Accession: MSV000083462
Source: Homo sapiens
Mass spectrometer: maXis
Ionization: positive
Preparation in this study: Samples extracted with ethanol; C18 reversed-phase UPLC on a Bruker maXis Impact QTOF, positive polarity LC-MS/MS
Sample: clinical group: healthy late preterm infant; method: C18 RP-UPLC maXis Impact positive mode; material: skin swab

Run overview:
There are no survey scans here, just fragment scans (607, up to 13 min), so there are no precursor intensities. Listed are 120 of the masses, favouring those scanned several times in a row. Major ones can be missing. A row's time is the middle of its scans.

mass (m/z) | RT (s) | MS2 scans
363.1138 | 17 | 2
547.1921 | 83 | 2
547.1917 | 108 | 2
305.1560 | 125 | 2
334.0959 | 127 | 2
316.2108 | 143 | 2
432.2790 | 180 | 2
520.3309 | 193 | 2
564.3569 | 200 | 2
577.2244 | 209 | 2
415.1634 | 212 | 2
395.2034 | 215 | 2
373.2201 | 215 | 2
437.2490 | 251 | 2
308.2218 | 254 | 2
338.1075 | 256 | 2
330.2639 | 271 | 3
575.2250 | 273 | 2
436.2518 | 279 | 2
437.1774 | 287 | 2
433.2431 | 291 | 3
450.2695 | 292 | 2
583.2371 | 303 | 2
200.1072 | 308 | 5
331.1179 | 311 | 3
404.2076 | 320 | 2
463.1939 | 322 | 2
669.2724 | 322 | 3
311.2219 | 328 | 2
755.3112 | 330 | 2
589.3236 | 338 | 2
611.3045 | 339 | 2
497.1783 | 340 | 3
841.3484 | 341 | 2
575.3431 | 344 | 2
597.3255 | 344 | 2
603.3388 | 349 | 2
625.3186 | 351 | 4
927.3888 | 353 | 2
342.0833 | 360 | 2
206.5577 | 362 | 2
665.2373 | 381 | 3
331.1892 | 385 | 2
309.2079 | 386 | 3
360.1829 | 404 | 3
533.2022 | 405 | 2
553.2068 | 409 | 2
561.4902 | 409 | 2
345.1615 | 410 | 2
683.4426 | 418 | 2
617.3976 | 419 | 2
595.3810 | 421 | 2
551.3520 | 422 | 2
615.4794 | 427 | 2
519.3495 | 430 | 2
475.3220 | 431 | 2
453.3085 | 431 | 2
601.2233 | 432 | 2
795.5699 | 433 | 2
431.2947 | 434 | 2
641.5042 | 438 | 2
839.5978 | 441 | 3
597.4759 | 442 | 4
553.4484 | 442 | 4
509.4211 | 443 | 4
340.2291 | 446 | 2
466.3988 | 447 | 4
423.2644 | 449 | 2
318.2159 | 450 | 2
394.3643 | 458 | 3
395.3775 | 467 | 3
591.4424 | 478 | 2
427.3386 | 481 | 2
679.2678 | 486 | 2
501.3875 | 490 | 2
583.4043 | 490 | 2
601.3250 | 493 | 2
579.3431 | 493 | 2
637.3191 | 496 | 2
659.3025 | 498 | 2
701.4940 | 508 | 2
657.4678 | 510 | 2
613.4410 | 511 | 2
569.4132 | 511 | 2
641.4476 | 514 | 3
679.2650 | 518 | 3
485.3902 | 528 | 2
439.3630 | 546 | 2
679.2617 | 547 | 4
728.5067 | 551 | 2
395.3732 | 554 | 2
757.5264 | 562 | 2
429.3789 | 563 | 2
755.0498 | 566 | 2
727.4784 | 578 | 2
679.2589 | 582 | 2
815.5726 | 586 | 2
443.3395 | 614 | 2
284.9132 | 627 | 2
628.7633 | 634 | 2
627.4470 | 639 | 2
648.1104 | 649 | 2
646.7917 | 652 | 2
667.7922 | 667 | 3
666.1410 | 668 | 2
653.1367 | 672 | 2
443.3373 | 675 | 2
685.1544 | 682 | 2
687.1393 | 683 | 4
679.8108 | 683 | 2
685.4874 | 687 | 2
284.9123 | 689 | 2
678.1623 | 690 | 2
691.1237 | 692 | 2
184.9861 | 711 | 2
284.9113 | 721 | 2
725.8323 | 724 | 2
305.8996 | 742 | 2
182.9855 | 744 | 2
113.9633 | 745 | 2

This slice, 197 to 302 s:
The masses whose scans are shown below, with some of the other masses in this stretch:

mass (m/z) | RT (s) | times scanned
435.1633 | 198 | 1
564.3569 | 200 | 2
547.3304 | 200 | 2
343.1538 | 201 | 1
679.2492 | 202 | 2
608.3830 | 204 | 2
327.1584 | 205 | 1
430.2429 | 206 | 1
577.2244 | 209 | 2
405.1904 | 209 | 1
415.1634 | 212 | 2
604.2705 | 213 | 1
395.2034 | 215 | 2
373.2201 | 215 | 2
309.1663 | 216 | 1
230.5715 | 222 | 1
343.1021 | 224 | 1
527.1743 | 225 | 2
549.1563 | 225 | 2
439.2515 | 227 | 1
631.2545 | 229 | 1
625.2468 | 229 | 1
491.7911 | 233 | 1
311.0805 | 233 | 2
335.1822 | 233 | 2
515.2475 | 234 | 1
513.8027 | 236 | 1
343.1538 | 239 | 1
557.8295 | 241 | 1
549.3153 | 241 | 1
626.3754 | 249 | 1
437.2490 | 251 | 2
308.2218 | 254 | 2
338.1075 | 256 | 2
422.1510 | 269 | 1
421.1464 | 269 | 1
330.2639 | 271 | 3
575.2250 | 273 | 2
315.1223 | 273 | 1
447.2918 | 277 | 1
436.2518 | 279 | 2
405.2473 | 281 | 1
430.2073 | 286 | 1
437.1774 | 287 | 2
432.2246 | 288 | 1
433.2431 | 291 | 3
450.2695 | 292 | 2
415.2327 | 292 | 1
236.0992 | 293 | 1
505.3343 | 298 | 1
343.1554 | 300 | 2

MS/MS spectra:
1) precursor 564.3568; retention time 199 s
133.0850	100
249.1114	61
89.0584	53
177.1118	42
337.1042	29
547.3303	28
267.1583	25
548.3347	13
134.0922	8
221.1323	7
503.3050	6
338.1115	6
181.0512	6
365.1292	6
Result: [M+NH4]+ of C24H50O13, probably dodecaethylene glycol, OCCOCCOCCOCCOCCOCCOCCOCCOCCOCCOCCOCCO. Confidence 0.83.
Peak formulas, by exact mass: m/z 547.3303 C24H51O13+ (loss of NH3); m/z 503.3050 C22H47O12+ (loss of C2H7NO); m/z 365.1292 C11H25O13+; m/z 267.1583 C15H23O4+; m/z 249.1114 C14H17O4+; m/z 221.1323 C17H17+; m/z 181.0512 C9H9O4+; m/z 177.1118 C8H17O4+; m/z 133.0850 C6H13O3+; m/z 89.0584 C4H9O2+
Ranked candidates for C24H50O13 [M+NH4]+: dodecaethylene glycol, OCCOCCOCCOCCOCCOCCOCCOCCOCCOCCOCCOCCO, p=0.83; not listed, p=0.17

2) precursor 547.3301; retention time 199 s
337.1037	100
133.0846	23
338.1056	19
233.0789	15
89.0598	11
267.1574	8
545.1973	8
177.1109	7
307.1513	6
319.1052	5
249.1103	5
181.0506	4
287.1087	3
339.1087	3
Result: Elutes with scan 1, and together they fit one molecule, C24H50O13, as [M+NH4]+ there and [M+H]+ here. The ion is then C24H51O13+.

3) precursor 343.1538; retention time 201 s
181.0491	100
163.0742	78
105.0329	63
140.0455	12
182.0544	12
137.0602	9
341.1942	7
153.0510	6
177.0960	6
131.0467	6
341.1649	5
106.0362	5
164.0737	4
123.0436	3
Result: Likely Di(propylene glycol) dibenzoate, CC(COCC(C)OC(=O)c1ccccc1)OC(=O)c1ccccc1 or a close isomer (C20H22O5, [M+H]+). A better scan would help confirm this. Confidence 0.81.
Peak formulas, by exact mass: m/z 181.0491 C9H9O4+; m/z 163.0742 C10H11O2+; m/z 137.0602 C8H9O2+; m/z 105.0329 C7H5O+
Ranked candidates for C20H22O5 [M+H]+: Di(propylene glycol) dibenzoate, CC(COCC(C)OC(=O)c1ccccc1)OC(=O)c1ccccc1, p=0.33; 3-(3-benzoyloxypropoxy)propyl benzoate, O=C(OCCCOCCCOC(=O)c1ccccc1)c1ccccc1, p=0.13; 2-(2-benzoyloxypropoxy)propyl benzoate, CC(COC(=O)c1ccccc1)OCC(C)OC(=O)c1ccccc1, p=0.13; 2-(1-benzoyloxypropan-2-yloxy)propyl benzoate, CC(COC(=O)c1ccccc1)OC(C)COC(=O)c1ccccc1, p=0.03; not listed, p=0.38

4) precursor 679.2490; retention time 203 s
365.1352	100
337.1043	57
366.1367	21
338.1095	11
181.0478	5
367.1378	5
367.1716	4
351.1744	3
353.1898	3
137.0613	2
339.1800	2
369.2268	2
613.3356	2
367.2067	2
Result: Ion formula probably C38H40NaO10+. Another ion of the same compound would help confirm this. Confidence 0.84.

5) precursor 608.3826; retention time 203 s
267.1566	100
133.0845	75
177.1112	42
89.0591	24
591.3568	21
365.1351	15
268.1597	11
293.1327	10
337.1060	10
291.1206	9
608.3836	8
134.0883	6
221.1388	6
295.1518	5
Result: [M+NH4]+ of C26H54O14, probably HO-PEG13-OH, OCCOCCOCCOCCOCCOCCOCCOCCOCCOCCOCCOCCOCCO. Confidence 0.71.
Peak formulas, by exact mass: m/z 608.3836 C26H58NO14+ (precursor); m/z 591.3568 C26H55O14+ (loss of NH3); m/z 267.1566 C15H23O4+; m/z 221.1388 C10H21O5+; m/z 177.1112 C8H17O4+; m/z 133.0845 C6H13O3+; m/z 89.0591 C4H9O2+
Ranked candidates for C26H54O14 [M+NH4]+: HO-PEG13-OH, OCCOCCOCCOCCOCCOCCOCCOCCOCCOCCOCCOCCOCCO, p=0.71; not listed, p=0.29

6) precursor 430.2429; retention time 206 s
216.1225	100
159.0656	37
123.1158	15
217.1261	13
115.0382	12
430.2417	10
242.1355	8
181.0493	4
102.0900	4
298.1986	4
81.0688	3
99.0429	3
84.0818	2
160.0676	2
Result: [M+H]+ of C21H35NO8, probably COC(=O)CCC(=O)OCCN1C(C)(C)CC(OC(=O)CCC(=O)OC)CC1(C)C. Confidence 0.78.
Peak formulas, by exact mass: m/z 430.2417 C21H36NO8+ (precursor); m/z 216.1225 C10H18NO4+; m/z 159.0656 C7H11O4+; m/z 123.1158 C9H15+; m/z 115.0382 C5H7O3+
Ranked candidates for C21H35NO8 [M+H]+: COC(=O)CCC(=O)OCCN1C(C)(C)CC(OC(=O)CCC(=O)OC)CC1(C)C, p=0.78; not listed, p=0.22

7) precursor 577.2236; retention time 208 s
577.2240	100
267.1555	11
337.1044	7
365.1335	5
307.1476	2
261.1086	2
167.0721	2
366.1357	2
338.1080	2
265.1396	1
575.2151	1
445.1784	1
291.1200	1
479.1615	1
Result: [M+Na]+ of C27H38O12; a weak lead is Ssioriside, COc1cc(CC(CO)C(COC2OCC(O)C(O)C2O)Cc2cc(OC)c(O)c(OC)c2)cc(OC)c1O or something close to it. Another ion of the same compound would help confirm this. Confidence 0.51.
Peak formulas, by exact mass: m/z 577.2240 C27H38NaO12+ (precursor); m/z 365.1335 C20H22NaO5+; m/z 337.1044 C18H18NaO5+; m/z 267.1555 C13H24NaO4+; m/z 265.1396 C13H22NaO4+; m/z 261.1086 C13H18NaO4+; m/z 167.0721 C9H11O3+

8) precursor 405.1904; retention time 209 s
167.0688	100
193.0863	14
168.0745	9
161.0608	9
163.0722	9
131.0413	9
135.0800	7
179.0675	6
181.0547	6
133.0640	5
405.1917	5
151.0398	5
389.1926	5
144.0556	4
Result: Likely formula C22H28O7 ([M+H]+, ion C22H29O7+). Confidence 0.71.
Peak formulas, by exact mass: m/z 405.1917 C22H29O7+ (precursor); m/z 193.0863 C11H13O3+; m/z 167.0688 C9H11O3+; m/z 161.0608 C10H9O2+; m/z 151.0398 C8H7O3+; m/z 135.0800 C9H11O+; m/z 133.0640 C9H9O+

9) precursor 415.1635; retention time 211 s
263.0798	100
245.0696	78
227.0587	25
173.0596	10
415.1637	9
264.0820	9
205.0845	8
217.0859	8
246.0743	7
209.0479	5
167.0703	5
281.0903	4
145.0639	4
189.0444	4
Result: Likely metal adduct ion. Confidence 0.81.

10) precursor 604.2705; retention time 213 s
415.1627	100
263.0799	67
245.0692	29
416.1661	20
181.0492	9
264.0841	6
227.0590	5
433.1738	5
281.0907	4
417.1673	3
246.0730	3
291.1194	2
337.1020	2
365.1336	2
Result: Ion formula probably C30H39N5NaO7+. Another ion of the same compound would help confirm this. Confidence 0.69.

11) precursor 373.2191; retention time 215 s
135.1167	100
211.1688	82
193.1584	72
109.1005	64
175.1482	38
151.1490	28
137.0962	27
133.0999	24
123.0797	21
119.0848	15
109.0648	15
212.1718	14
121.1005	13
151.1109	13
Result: Likely formula C19H32O7 ([M+H]+, ion C19H33O7+). Confidence 0.96.
Peak formulas, by exact mass: m/z 211.1688 C13H23O2+; m/z 193.1584 C13H21O+; m/z 175.1482 C13H19+; m/z 151.1490 C11H19+; m/z 151.1109 C10H15O+; m/z 137.0962 C9H13O+; m/z 135.1167 C10H15+; m/z 133.0999 C10H13+; m/z 123.0797 C8H11O+; m/z 121.1005 C9H13+; m/z 119.0848 C9H11+; m/z 109.1005 C8H13+; m/z 109.0648 C7H9O+
Ranked candidates for C19H32O7 [M+H]+: CC1=CC(=O)CC(C)(C)C1CCC(C)OC1OC(CO)C(O)C(O)C1O, p=0.12; not listed, p=0.88

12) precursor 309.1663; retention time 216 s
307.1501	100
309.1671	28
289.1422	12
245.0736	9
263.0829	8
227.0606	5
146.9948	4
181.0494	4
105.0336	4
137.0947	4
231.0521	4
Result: Likely formula C15H26O5 ([M+Na]+, ion C15H26NaO5+).

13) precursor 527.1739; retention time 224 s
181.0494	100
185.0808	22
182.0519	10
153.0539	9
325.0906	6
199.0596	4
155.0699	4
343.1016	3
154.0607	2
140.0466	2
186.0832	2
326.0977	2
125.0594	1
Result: [M+H]+ of C24H30O13; a weak lead is COc1cc(C(=O)OCC2OC(Oc3cc(OC)c(OC)c(OC)c3)C(O)C(O)C2O)cc(OC)c1O or something close to it. Confidence 0.53. Likely class: Tannins.
Peak formulas, by exact mass: m/z 325.0906 C15H17O8+; m/z 199.0596 C9H11O5+; m/z 185.0808 C9H13O4+; m/z 181.0494 C9H9O4+; m/z 153.0539 C8H9O3+
Ranked candidates for C24H30O13 [M+H]+: COc1cc(C(=O)OCC2OC(Oc3cc(OC)c(OC)c(OC)c3)C(O)C(O)C2O)cc(OC)c1O, p=0.12; COc1cc(OC)c(OC2OC(COC(=O)c3cc(OC)c(O)c(OC)c3)C(O)C(O)C2O)c(OC)c1 (in silico), p=0.04; not listed, p=0.84

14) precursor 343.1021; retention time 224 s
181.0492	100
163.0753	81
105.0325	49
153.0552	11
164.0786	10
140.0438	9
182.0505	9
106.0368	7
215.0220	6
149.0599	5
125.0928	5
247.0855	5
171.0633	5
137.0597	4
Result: [M+H-H2O]+ of C15H20O10; a weak lead is COc1cc(C(=O)OCC2OC(O)C(O)C(O)C2O)cc(OC)c1O or something close to it. Confidence 0.51.
Peak formulas, by exact mass: m/z 181.0492 C9H9O4+; m/z 163.0753 C10H11O2+; m/z 153.0552 C8H9O3+; m/z 149.0599 C9H9O2+; m/z 137.0597 C8H9O2+; m/z 105.0325 C7H5O+
Ranked candidates for C15H20O10 [M+H-H2O]+: COc1cc(C(=O)OCC2OC(O)C(O)C(O)C2O)cc(OC)c1O, p=0.30; Benzoic acid + 1O, 2MeO, O-Hex, COc1cc(C(=O)OC2OC(CO)C(O)C(O)C2O)cc(OC)c1O, p=0.08; COc1cc(C(=O)OC2C(O)OC(CO)C(O)C2O)cc(OC)c1O, p=0.05; COc1cc(C(=O)OC2C(O)C(O)OC(CO)C2O)cc(OC)c1O (in silico), p=0.04; not listed, p=0.53

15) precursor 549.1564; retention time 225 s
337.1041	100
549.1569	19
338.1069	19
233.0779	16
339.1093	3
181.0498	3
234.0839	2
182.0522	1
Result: Appears at about the same time as scan 13, and the two masses fit one molecule, C24H30O13, as [M+H]+ there and [M+Na]+ here. [M+Na]+ of C24H30O13; a weak lead is COc1cc(C(=O)OCC2OC(Oc3cc(OC)c(OC)c(OC)c3)C(O)C(O)C2O)cc(OC)c1O or something close to it. Another ion of the same compound would help confirm this. Confidence 0.52.
Peak formulas, by exact mass: m/z 549.1569 C24H30NaO13+ (precursor); m/z 337.1041 C18H18NaO5+; m/z 233.0779 C11H14NaO4+

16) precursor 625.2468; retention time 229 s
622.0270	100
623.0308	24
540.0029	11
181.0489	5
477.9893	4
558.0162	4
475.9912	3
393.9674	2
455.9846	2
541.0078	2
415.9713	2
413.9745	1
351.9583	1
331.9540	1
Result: Ion formula probably C30H41O14+. A better scan would help confirm this. Some main peaks are unassigned, so the spectrum may be mixed.

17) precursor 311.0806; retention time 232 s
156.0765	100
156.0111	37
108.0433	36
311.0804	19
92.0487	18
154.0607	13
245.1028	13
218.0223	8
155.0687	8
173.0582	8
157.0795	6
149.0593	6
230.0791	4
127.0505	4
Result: [M+H]+ of C12H14N4O4S, probably Sulfadimethoxine, COc1cc(NS(=O)(=O)c2ccc(N)cc2)nc(OC)n1. Confidence 0.79.
Peak formulas, by exact mass: m/z 311.0804 C12H15N4O4S+ (precursor); m/z 245.1028 C12H13N4O2+ (loss of H2O2S); m/z 156.0765 C6H10N3O2+; m/z 156.0111 C6H6NO2S+; m/z 154.0607 C6H8N3O2+; m/z 149.0593 C9H9O2+; m/z 127.0505 C5H7N2O2+; m/z 92.0487 C6H6N+
Ranked candidates for C12H14N4O4S [M+H]+: Sulfadimethoxine, COc1cc(NS(=O)(=O)c2ccc(N)cc2)nc(OC)n1, p=0.79; sulphamoprine, COc1cc(OC)nc(NS(=O)(=O)c2ccc(N)cc2)n1, p=0.09; Sulfadoxine, COc1ncnc(NS(=O)(=O)c2ccc(N)cc2)c1OC, p=0.05; not listed, p=0.07

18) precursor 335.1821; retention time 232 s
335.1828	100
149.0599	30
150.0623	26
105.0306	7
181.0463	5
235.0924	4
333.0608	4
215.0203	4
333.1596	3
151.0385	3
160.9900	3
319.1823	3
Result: Ranked ion formulas (unconfirmed): C14H27N2O7+ 0.25. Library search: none.

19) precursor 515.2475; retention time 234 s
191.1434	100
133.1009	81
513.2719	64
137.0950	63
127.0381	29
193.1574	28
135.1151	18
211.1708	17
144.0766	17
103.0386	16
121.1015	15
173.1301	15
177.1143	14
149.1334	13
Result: Likely formula C25H38O11 ([M+H]+, ion C25H39O11+). Confidence 0.77.
Peak formulas, by exact mass: m/z 211.1708 C13H23O2+; m/z 193.1574 C13H21O+; m/z 191.1434 C13H19O+; m/z 177.1143 C8H17O4+; m/z 149.1334 C11H17+; m/z 137.0950 C9H13O+; m/z 133.1009 C10H13+; m/z 127.0381 C6H7O3+; m/z 121.1015 C9H13+; m/z 103.0386 C4H7O3+
Ranked candidates for C25H38O11 [M+H]+: CC1=CC(=O)CC(C)(C)C1C=CC(C)OC1OC(CO)C(O)C(OC(=O)CC(C)(O)CC(=O)O)C1O (in silico), p=0.09; CC1=CC(=O)CC(C)(C)C1C=CC(C)OC1OC(COC(=O)CC(C)(O)CC(=O)O)C(O)C(O)C1O (in silico), p=0.05; not listed, p=0.86

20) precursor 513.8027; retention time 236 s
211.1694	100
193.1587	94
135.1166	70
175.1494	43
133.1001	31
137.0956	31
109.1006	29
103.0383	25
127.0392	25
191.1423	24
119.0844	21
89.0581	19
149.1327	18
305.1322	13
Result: Fragments with one fitting formula: 103.0383 C4H7O3+, 89.0581 C4H9O2+. No formula scored well. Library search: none.

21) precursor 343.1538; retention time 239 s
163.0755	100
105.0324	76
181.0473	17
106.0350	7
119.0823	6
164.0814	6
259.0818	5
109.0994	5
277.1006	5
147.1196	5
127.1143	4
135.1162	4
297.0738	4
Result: [M+H]+ of C20H22O5; a weak lead is Di(propylene glycol) dibenzoate, CC(COCC(C)OC(=O)c1ccccc1)OC(=O)c1ccccc1 or something close to it. A better scan would help confirm this. Confidence 0.69.
Peak formulas, by exact mass: m/z 163.0755 C10H11O2+; m/z 135.1162 C10H15+; m/z 105.0324 C7H5O+
Ranked candidates for C20H22O5 [M+H]+: Di(propylene glycol) dibenzoate, CC(COCC(C)OC(=O)c1ccccc1)OC(=O)c1ccccc1, p=0.39; 2-(2-benzoyloxypropoxy)propyl benzoate, CC(COC(=O)c1ccccc1)OCC(C)OC(=O)c1ccccc1, p=0.22; 3-(3-benzoyloxypropoxy)propyl benzoate, O=C(OCCCOCCCOC(=O)c1ccccc1)c1ccccc1, p=0.10; 3-(2-benzoyloxypropoxy)propyl benzoate, CC(COCCCOC(=O)c1ccccc1)OC(=O)c1ccccc1, p=0.03; not listed, p=0.26

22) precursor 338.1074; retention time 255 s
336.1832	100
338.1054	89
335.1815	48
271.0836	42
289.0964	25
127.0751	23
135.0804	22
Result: Ion formula probably C18H18NaO5+. The selected precursor is its M+1 isotope peak.

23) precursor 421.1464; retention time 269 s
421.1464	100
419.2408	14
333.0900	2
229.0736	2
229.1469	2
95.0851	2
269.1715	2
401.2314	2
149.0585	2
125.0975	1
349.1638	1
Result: Ion formula probably C19H26NaO9+. A better scan would help confirm this.

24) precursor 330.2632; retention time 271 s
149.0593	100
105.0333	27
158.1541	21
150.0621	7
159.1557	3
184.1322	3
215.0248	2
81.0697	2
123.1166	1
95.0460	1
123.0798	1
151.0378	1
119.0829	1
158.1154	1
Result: Likely formula C18H35NO4 ([M+H]+, ion C18H36NO4+). A better scan would help confirm this. Confidence 0.71.
Peak formulas, by exact mass: m/z 158.1541 C9H20NO+; m/z 149.0593 C9H9O2+; m/z 105.0333 C7H5O+

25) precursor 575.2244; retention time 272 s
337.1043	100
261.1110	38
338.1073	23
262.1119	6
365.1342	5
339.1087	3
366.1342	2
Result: Ion formula probably C31H36NaO9+. Confidence 0.60.
Peak formulas, by exact mass: m/z 365.1342 C20H22NaO5+

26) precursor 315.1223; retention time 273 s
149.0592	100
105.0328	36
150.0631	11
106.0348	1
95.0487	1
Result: [M+H]+ of C18H18O5; best candidate, uncertain: Diethylene glycol dibenzoate, O=C(OCCOCCOC(=O)c1ccccc1)c1ccccc1. Confidence 0.56.
Peak formulas, by exact mass: m/z 149.0592 C9H9O2+; m/z 105.0328 C7H5O+
Ranked candidates for C18H18O5 [M+H]+: Diethylene glycol dibenzoate, O=C(OCCOCCOC(=O)c1ccccc1)c1ccccc1, p=0.56; not listed, p=0.44

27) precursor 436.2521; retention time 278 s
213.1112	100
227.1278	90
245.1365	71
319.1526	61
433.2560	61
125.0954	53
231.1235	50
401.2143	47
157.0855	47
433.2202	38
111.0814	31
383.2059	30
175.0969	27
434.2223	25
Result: Ion formula probably C20H38NO9+.
Peak formulas, by exact mass: m/z 401.2143 C20H33O8+ (loss of H2O + NH3); m/z 383.2059 C20H31O7+ (loss of 2 H2O + NH3); m/z 319.1526 C18H23O5+; m/z 245.1365 C12H21O5+; m/z 231.1235 C11H19O5+; m/z 227.1278 C12H19O4+; m/z 213.1112 C11H17O4+; m/z 175.0969 C8H15O4+; m/z 157.0855 C8H13O3+; m/z 125.0954 C8H13O+; m/z 111.0814 C7H11O+

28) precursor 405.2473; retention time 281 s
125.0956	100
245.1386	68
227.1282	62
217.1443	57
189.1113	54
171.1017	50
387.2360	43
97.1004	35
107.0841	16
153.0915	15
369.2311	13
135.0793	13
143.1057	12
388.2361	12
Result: Ion formula probably C20H37O8+.
Peak formulas, by exact mass: m/z 387.2360 C20H35O7+ (loss of H2O); m/z 369.2311 C20H33O6+ (loss of 2 H2O); m/z 245.1386 C12H21O5+; m/z 227.1282 C12H19O4+; m/z 217.1443 C11H21O4+; m/z 189.1113 C9H17O4+; m/z 171.1017 C9H15O3+; m/z 153.0915 C9H13O2+; m/z 143.1057 C8H15O2+; m/z 135.0793 C9H11O+; m/z 125.0956 C8H13O+; m/z 107.0841 C8H11+; m/z 97.1004 C7H13+

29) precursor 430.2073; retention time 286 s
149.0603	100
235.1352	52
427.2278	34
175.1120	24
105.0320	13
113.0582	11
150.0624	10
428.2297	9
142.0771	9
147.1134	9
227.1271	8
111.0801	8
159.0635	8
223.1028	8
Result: Likely formula C20H28O9 ([M+NH4]+, ion C20H32NO9+). Confidence 0.88.
Peak formulas, by exact mass: m/z 235.1352 C14H19O3+; m/z 227.1271 C12H19O4+; m/z 175.1120 C12H15O+; m/z 149.0603 C9H9O2+; m/z 113.0582 C6H9O2+; m/z 111.0801 C7H11O+; m/z 105.0320 C7H5O+

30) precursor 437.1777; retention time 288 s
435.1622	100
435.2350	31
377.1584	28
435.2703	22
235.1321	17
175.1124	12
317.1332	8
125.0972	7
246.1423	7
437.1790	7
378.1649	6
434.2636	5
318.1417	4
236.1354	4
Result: Likely formula C20H30O9 ([M+Na]+, ion C20H30NaO9+).

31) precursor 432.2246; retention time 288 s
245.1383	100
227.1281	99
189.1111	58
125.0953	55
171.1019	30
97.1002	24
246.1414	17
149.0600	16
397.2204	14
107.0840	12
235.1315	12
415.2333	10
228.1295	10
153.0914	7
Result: Elutes with scan 30, and the two masses fit one molecule, C20H30O9, as [M+Na]+ there and [M+NH4]+ here. So this ion is probably C20H34NO9+.
Peak formulas, by exact mass: m/z 245.1383 C12H21O5+; m/z 235.1315 C14H19O3+; m/z 227.1281 C12H19O4+; m/z 189.1111 C9H17O4+; m/z 171.1019 C9H15O3+; m/z 153.0914 C9H13O2+; m/z 149.0600 C9H9O2+; m/z 125.0953 C8H13O+; m/z 107.0840 C8H11+; m/z 97.1002 C7H13+

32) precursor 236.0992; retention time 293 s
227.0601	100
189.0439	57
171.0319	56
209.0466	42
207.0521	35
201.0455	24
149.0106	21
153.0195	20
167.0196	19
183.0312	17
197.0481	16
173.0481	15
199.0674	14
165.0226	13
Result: No formula scored well. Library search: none.

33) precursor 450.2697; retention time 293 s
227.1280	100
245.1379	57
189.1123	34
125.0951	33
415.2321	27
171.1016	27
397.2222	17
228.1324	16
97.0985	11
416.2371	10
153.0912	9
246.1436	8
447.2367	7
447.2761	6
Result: Ion formula probably C21H40NO9+.
Peak formulas, by exact mass: m/z 415.2321 C21H35O8+ (loss of H2O + NH3); m/z 397.2222 C21H33O7+ (loss of 2 H2O + NH3); m/z 245.1379 C12H21O5+; m/z 227.1280 C12H19O4+; m/z 189.1123 C9H17O4+; m/z 171.1016 C9H15O3+; m/z 153.0912 C9H13O2+; m/z 125.0951 C8H13O+

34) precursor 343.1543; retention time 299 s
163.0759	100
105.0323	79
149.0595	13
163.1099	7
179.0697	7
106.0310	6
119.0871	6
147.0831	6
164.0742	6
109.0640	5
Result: [M+H]+ of C20H22O5; best candidate, uncertain: Di(propylene glycol) dibenzoate, CC(COCC(C)OC(=O)c1ccccc1)OC(=O)c1ccccc1. Confidence 0.59.
Peak formulas, by exact mass: m/z 179.0697 C10H11O3+; m/z 163.0759 C10H11O2+; m/z 149.0595 C9H9O2+; m/z 119.0871 C9H11+; m/z 109.0640 C7H9O+; m/z 105.0323 C7H5O+
Ranked candidates for C20H22O5 [M+H]+: Di(propylene glycol) dibenzoate, CC(COCC(C)OC(=O)c1ccccc1)OC(=O)c1ccccc1, p=0.59; 2-(2-benzoyloxypropoxy)propyl benzoate, CC(COC(=O)c1ccccc1)OCC(C)OC(=O)c1ccccc1, p=0.11; 3-(3-benzoyloxypropoxy)propyl benzoate, O=C(OCCCOCCCOC(=O)c1ccccc1)c1ccccc1, p=0.10; 2-(1-benzoyloxypropan-2-yloxy)propyl benzoate, CC(COC(=O)c1ccccc1)OC(C)COC(=O)c1ccccc1, p=0.09; not listed, p=0.11

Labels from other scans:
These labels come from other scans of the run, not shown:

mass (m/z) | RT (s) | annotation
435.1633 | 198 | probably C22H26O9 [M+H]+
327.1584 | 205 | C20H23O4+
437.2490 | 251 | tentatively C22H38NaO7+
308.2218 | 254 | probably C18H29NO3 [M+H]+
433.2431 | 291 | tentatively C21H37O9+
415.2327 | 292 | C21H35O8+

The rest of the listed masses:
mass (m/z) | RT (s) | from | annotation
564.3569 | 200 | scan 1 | likely dodecaethylene glycol, C24H50O13 [M+NH4]+, usually a lab contaminant
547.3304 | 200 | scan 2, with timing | probably [M+H]+ of the molecule that gives 564.3569 (likely dodecaethylene glycol), usually a lab contaminant
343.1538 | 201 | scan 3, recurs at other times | likely Di(propylene glycol) dibenzoate or an isomer, C20H22O5 [M+H]+, usually a lab contaminant (perhaps background, or a peak's tail)
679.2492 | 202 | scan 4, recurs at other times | tentatively C38H40NaO10+ (perhaps background, or a peak's tail)
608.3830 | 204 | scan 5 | likely HO-PEG13-OH, C26H54O14 [M+NH4]+, usually a lab contaminant
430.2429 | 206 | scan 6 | likely COC(=O)CCC(=O)OCCN1C(C)(C)CC(OC(=O)CCC(=O)OC)CC1(C)C, C21H35NO8 [M+H]+, usually a lab contaminant
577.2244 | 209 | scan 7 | tentatively Ssioriside or an isomer, C27H38O12 [M+Na]+
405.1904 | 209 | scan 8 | probably C22H28O7 [M+H]+
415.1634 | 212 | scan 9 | probably a metal adduct ion
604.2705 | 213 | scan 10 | tentatively C30H39N5NaO7+
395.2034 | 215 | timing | probably [M+Na]+ of the molecule that gives 373.2201 (C19H32O7)
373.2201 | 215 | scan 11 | probably C19H32O7 [M+H]+
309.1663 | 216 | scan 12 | probably C15H26O5 [M+Na]+
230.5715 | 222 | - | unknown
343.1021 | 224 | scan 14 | tentatively COc1cc(C(=O)OCC2OC(O)C(O)C(O)C2O)cc(OC)c1O or an isomer, C15H20O10 [M+H-H2O]+
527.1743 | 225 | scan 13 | tentatively COc1cc(C(=O)OCC2OC(Oc3cc(OC)c(OC)c(OC)c3)C(O)C(O)C2O)cc(OC)c1O or an isomer, C24H30O13 [M+H]+
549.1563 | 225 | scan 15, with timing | probably [M+Na]+ of the molecule that gives 527.1743 (C24H30O13)
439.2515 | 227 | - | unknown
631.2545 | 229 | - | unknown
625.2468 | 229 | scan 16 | tentatively C30H41O14+ (the spectrum may be mixed)
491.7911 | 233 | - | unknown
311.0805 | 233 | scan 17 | likely Sulfadimethoxine, C12H14N4O4S [M+H]+, often an added standard
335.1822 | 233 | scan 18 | unknown
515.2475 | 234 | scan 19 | probably C25H38O11 [M+H]+
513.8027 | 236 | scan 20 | unknown
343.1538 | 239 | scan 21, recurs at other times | tentatively Di(propylene glycol) dibenzoate or an isomer, C20H22O5 [M+H]+, usually a lab contaminant (perhaps background, or a peak's tail)
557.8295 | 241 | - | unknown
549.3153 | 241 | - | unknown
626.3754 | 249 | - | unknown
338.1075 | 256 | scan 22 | perhaps an isotope peak of C18H18NaO5+
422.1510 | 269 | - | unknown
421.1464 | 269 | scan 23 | tentatively C19H26NaO9+
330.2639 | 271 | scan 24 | probably C18H35NO4 [M+H]+
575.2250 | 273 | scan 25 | tentatively C31H36NaO9+
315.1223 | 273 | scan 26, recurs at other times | tentatively Diethylene glycol dibenzoate, C18H18O5 [M+H]+, usually a lab contaminant (perhaps background, or a peak's tail)
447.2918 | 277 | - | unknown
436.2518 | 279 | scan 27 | tentatively C20H38NO9+
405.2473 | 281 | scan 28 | tentatively C20H37O8+
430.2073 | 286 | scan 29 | probably C20H28O9 [M+NH4]+
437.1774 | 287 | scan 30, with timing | probably [M+Na]+ of the molecule that gives 432.2246 (C20H30O9)
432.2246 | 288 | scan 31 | probably C20H30O9 [M+NH4]+
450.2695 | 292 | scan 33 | tentatively C21H40NO9+
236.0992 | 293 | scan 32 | unknown
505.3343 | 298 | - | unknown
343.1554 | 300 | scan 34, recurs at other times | tentatively Di(propylene glycol) dibenzoate, C20H22O5 [M+H]+, usually a lab contaminant (perhaps background, or a peak's tail)

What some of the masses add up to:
- At 200 s, 2 masses probably come from one molecule, likely dodecaethylene glycol (C24H50O13), usually a lab contaminant: 564.3569 [M+NH4]+ and 547.3304 [M+H]+.
- At 215 s, 2 masses probably come from one molecule, C19H32O7: 373.2201 [M+H]+ and 395.2034 [M+Na]+.
- At 225 s, 2 masses probably come from one molecule, tentatively COc1cc(C(=O)OCC2OC(Oc3cc(OC)c(OC)c(OC)c3)C(O)C(O)C2O)cc(OC)c1O or an isomer (C24H30O13): 527.1743 [M+H]+ and 549.1563 [M+Na]+.
- At 288 s, 2 masses probably come from one molecule, C20H30O9: 432.2246 [M+NH4]+ and 437.1774 [M+Na]+.